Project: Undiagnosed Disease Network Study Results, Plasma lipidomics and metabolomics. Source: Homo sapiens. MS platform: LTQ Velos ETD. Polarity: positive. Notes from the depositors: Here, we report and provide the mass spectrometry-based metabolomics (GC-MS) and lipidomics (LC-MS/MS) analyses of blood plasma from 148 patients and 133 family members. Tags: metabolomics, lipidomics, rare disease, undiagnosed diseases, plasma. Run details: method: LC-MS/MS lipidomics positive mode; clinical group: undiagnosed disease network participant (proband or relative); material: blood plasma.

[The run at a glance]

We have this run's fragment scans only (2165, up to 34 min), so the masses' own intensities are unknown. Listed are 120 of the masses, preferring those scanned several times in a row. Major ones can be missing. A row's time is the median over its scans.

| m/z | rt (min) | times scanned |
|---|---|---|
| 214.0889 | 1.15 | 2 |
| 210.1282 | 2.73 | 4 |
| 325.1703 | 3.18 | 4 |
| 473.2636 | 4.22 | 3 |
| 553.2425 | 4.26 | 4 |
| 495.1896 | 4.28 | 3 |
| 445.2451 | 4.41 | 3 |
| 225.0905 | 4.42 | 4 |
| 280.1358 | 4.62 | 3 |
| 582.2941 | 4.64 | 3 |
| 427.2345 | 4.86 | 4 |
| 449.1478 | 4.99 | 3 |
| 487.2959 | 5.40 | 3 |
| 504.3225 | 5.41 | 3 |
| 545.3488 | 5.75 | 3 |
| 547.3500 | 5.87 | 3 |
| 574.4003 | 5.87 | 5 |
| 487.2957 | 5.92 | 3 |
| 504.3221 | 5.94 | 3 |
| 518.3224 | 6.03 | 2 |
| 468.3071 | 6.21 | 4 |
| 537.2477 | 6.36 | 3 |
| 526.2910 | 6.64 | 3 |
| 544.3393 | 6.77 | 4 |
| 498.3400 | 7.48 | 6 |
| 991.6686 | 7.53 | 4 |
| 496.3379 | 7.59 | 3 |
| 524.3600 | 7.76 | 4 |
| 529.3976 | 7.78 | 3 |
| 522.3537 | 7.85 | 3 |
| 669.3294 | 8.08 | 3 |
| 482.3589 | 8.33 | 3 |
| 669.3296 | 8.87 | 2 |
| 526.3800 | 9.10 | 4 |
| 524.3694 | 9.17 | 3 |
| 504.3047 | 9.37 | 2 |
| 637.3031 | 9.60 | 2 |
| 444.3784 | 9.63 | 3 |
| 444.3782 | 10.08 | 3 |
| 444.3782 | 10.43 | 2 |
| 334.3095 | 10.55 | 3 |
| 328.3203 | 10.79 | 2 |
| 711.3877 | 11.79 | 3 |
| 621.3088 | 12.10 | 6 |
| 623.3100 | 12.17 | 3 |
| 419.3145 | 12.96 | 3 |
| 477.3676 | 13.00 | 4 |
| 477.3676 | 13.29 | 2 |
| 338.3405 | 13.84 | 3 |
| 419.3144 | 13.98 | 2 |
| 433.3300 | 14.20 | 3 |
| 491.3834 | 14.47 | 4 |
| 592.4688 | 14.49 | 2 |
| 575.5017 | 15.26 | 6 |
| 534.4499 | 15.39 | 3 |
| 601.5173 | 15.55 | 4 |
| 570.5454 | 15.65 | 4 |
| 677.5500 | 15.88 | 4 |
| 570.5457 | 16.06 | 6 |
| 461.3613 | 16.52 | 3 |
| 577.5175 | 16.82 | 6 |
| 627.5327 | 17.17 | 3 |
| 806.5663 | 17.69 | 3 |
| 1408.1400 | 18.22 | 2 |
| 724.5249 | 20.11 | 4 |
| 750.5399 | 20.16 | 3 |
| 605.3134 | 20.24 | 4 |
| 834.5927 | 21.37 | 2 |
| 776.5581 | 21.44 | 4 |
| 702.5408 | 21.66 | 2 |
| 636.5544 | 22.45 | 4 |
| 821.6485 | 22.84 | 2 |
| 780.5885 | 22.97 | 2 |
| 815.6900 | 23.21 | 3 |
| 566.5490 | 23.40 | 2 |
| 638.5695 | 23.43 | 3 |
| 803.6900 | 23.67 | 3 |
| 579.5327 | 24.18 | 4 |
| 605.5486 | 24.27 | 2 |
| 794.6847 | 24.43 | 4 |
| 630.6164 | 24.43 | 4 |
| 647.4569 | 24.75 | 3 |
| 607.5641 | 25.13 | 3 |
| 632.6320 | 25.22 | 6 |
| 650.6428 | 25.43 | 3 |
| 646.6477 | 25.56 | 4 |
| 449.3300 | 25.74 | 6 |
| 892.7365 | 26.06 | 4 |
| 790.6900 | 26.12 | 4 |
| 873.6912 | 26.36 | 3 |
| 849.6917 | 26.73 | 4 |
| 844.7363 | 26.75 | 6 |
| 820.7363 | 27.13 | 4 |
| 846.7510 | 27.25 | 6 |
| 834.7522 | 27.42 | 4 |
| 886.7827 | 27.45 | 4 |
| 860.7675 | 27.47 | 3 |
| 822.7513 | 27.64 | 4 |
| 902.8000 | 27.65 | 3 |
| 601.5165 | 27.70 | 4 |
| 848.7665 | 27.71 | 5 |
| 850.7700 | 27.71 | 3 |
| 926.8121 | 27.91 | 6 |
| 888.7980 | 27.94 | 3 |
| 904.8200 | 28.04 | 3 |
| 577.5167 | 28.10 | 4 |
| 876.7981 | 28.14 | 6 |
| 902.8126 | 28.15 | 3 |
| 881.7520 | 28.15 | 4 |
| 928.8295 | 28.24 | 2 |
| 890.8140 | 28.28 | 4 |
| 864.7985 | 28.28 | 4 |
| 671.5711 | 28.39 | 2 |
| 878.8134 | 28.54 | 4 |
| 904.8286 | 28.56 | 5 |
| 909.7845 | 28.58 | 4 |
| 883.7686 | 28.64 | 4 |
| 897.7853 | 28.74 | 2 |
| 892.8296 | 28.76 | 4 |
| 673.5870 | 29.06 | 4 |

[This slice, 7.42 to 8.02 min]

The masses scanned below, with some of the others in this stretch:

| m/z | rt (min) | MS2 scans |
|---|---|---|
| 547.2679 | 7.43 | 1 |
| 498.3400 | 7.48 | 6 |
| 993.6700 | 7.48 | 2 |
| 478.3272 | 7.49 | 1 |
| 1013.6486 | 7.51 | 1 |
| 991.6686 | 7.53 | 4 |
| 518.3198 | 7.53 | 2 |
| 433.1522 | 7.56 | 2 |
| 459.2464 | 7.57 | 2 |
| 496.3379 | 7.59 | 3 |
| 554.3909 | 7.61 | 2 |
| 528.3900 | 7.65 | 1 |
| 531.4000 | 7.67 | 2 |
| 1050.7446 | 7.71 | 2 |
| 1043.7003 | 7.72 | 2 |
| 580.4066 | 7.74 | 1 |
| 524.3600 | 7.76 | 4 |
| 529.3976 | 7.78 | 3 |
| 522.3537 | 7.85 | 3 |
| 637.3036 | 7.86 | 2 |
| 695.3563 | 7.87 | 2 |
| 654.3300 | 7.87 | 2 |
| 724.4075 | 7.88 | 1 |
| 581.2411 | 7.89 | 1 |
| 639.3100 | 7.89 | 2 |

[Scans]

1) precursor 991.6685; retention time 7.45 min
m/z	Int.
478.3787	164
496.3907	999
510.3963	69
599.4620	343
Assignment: The ion is C48H101N2O14P2+. This scan alone may not settle the call. (p = 0.96).
Fragment ions:
- 496.3907 C29H55NO3P+

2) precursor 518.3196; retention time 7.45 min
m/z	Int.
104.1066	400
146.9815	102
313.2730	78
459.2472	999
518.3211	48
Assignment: Probably LPC 16:0, C24H50NO7P, as [M+Na]+. (p = 0.73).
Fragment ions:
- 518.3211 C24H50NNaO7P+ (precursor)
- 459.2472 C21H41NaO7P+ (loss of C3H9N)
- 313.2730 C19H37O3+
- 146.9815 C2H5NaO4P+
- 104.1066 C5H14NO+

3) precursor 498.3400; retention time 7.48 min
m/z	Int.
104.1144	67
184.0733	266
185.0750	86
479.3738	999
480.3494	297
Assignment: Ion formula probably C27H48NO7+. This scan alone may not settle the call. Much of the strong signal is not assigned to this ion.

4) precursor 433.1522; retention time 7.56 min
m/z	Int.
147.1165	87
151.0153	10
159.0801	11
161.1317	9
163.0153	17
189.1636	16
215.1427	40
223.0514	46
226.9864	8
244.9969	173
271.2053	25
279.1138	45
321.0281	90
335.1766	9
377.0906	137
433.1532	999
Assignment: Mass differences fit C4H8 to 377.0906. Low-mass fragments fit 161.1317 C12H17+, 147.1165 C11H15+. Candidate ion formulas, none certain: C24H27NaO4P+, score 0.29.

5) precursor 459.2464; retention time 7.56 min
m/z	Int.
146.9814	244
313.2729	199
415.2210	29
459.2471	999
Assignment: Tentatively C=COP(=O)(O)OCC(O)COC(=O)CCCCCCCCCCCCCCC or a related isomer (C21H41O7P, [M+Na]+). (p = 0.51). Likely class: Glycerophospholipids.
Candidates for C21H41O7P [M+Na]+, with the chance of each:
- 0.25 C=COP(=O)(O)OCC(O)COC(=O)CCCCCCCCCCCCCCC
- 0.10 CCCCCCCCCCCCCCCC(=O)OCC(O)COP1(=O)OCCO1 (in silico)
- 0.65 not listed
Fragment ions:
- 459.2471 C21H41NaO7P+ (precursor)
- 415.2210 C19H37NaO6P+ (loss of C2H4O)
- 313.2729 C19H37O3+
- 146.9814 C2H5NaO4P+

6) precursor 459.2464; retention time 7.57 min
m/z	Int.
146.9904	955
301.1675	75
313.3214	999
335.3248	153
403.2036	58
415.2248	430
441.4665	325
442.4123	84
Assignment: Ion formula probably C21H41NaO7P+. This scan alone may not settle the call.

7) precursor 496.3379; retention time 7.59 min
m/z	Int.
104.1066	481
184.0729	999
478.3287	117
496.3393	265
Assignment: Elutes with scan 2, and the two masses fit one molecule, C24H50NO7P, as [M+Na]+ there and [M+H]+ here. Lipid: LPC 16:0 (C24H50NO7P, [M+H]+).
Fragment ions:
- 496.3393 C24H51NO7P+ (precursor)
- 478.3287 C24H49NO6P+ (loss of H2O)
- 184.0729 C5H15NO4P+
- 104.1066 C5H14NO+

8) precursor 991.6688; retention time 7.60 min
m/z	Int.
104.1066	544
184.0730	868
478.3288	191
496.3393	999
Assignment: Appears at about the same time as scan 2, and the two masses fit one molecule, C24H50NO7P, as [M+Na]+ there and [2M+H]+ here. So this ion is probably C48H101N2O14P2+.
Fragment ions:
- 184.0730 C5H15NO4P+
- 104.1066 C5H14NO+

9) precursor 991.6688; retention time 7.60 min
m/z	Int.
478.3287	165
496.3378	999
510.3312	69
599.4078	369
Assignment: Appears at about the same time as scan 2, and the two masses fit one molecule, C24H50NO7P, as [M+Na]+ there and [2M+H]+ here. That would make the ion C48H101N2O14P2+.
Fragment ions:
- 599.4078 C28H59N2O11+
- 496.3378 C24H51NO7P+

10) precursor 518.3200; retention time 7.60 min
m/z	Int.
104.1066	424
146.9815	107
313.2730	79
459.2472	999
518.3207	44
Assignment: Probably LPC 16:0, C24H50NO7P, as [M+Na]+. (p = 0.73).
Fragment ions:
- 518.3207 C24H50NNaO7P+ (precursor)
- 459.2472 C21H41NaO7P+ (loss of C3H9N)
- 313.2730 C19H37O3+
- 146.9815 C2H5NaO4P+
- 104.1066 C5H14NO+

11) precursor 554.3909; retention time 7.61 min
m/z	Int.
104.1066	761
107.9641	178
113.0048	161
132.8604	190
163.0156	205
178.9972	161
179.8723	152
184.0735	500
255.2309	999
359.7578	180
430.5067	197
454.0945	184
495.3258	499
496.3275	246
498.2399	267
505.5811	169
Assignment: Ion formula probably C26H57N3O7P+. This scan alone may not settle the call. (p = 0.71).
Fragment ions:
- 255.2309 C16H31O2+
- 184.0735 C5H15NO4P+
- 163.0156 C5H8O4P+
- 104.1066 C5H14NO+

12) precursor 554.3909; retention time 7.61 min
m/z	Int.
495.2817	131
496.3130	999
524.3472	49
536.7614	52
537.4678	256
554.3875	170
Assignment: Ion formula probably C26H57N3O7P+. This scan alone may not settle the call. (p = 0.71).
Fragment ions:
- 554.3875 C26H57N3O7P+ (precursor)
- 496.3130 C22H47N3O7P+ (loss of C4H10)

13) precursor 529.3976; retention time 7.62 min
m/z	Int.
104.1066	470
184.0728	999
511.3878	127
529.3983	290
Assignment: Precursor ion composition C32H53N2O4+; no structure assigned.
Fragment ions:
- 529.3983 C32H53N2O4+ (precursor)
- 511.3878 C32H51N2O3+ (loss of H2O)
- 104.1066 C5H14NO+

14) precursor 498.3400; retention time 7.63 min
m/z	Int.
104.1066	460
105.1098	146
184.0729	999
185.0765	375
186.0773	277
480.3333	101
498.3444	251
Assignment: Low-mass fragments fit 104.1066 C5H14NO+. Commonly read as 104.1066 (choline), though other structures fit.

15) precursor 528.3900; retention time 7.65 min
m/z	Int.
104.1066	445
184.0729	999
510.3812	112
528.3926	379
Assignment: Mass differences fit H2O to 510.3812. Low-mass fragments fit 104.1066 C5H14NO+. Commonly read as 104.1066 (choline), though other structures fit. Candidate ion formulas, none certain: C28H55N3O4P+, score 0.09.

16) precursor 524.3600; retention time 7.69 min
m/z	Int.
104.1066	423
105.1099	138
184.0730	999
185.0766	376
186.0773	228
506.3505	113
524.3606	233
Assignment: The ion is C26H53NO7P+. (p = 0.96) Likely class: Glycerophospholipids. What was isolated is the M+2 isotope of that ion.

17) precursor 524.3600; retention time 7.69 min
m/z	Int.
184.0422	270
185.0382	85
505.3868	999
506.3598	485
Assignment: The ion is C26H53NO7P+. What was isolated is the M+2 isotope of that ion.

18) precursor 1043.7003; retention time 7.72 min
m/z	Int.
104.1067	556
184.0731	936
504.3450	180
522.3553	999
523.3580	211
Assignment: The ion is C52H105N2O14P2+. (p = 0.99). Likely class: Glycerophospholipids.
Fragment ions:
- 184.0731 C5H15NO4P+
- 104.1067 C5H14NO+

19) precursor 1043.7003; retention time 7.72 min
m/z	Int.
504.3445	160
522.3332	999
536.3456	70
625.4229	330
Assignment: The ion is C52H105N2O14P2+. This scan alone may not settle the call. Much of the strong signal is not assigned to this ion.

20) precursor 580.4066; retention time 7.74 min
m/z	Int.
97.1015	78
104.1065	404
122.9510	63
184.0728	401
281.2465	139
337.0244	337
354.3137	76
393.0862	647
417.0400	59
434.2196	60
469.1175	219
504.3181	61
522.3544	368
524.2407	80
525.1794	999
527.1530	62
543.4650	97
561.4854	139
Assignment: Ion formula probably C28H59N3O7P+. This scan alone may not settle the call. Much of the strong signal is not assigned to this ion.

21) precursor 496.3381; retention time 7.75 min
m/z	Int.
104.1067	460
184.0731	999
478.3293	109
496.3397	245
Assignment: This mass peaks at the same time as that of scan 2, and together they fit one molecule, C24H50NO7P, as [M+Na]+ there and [M+H]+ here. lysophosphatidylcholine; LPC 16:0; C24H50NO7P; [M+H]+.
Fragment ions:
- 496.3397 C24H51NO7P+ (precursor)
- 478.3293 C24H49NO6P+ (loss of H2O)
- 184.0731 C5H15NO4P+
- 104.1067 C5H14NO+

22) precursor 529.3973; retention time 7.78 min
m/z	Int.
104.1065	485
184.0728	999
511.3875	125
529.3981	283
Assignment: Mass differences fit H2O to 511.3875. Low-mass fragments fit 104.1065 C5H14NO+. Commonly read as 104.1065 (choline), though other structures fit.

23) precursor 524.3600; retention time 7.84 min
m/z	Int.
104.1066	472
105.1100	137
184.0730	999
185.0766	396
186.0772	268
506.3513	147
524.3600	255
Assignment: The ion is C26H53NO7P+. What was isolated is the M+2 isotope of that ion. (p = 0.98)

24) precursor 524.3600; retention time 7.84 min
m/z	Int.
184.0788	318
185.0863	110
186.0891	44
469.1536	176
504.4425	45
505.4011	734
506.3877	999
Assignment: Ion formula probably C26H53NO7P+. What was isolated is the M+2 isotope of that ion.

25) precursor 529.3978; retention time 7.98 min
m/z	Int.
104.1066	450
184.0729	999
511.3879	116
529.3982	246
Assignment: The ion is best explained as C32H53N2O4+.
Fragment ions:
- 529.3982 C32H53N2O4+ (precursor)
- 511.3879 C32H51N2O3+ (loss of H2O)
- 104.1066 C5H14NO+

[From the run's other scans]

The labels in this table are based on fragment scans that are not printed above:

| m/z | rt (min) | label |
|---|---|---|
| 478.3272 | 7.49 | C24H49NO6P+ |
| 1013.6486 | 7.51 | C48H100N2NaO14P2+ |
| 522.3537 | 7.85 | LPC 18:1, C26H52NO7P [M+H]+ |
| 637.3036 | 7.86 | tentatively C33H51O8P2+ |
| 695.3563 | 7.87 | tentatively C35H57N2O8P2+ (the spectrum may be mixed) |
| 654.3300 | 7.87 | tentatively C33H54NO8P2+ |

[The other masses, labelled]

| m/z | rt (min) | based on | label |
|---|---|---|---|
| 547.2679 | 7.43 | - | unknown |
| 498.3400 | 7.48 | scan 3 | tentatively C27H48NO7+ (the spectrum may be mixed) |
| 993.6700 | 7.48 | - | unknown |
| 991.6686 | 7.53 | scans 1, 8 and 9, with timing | probably [2M+H]+ of the molecule that gives 496.3379 (LPC 16:0) |
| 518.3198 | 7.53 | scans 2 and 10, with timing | probably [M+Na]+ of the molecule that gives 496.3379 (LPC 16:0) |
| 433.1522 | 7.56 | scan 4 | unknown |
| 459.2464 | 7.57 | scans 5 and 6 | tentatively C=COP(=O)(O)OCC(O)COC(=O)CCCCCCCCCCCCCCC or an isomer, C21H41O7P [M+Na]+ |
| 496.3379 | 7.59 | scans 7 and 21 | LPC 16:0, C24H50NO7P [M+H]+ |
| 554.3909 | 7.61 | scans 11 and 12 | tentatively C26H57N3O7P+ |
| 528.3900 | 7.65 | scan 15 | unknown |
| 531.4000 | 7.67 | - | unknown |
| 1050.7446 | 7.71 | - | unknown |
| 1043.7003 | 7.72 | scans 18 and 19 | C52H105N2O14P2+ |
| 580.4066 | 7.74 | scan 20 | tentatively C28H59N3O7P+ (the spectrum may be mixed) |
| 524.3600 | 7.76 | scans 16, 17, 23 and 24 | perhaps an isotope peak of C26H53NO7P+ |
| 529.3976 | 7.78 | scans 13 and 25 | C32H53N2O4+ |
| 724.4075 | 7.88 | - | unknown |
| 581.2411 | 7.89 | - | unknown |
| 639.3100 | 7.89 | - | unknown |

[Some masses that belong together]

- At 7.59 min, 3 masses probably come from one molecule, LPC 16:0 (C24H50NO7P): 496.3379 [M+H]+, 518.3198 [M+Na]+ and 991.6686 [2M+H]+.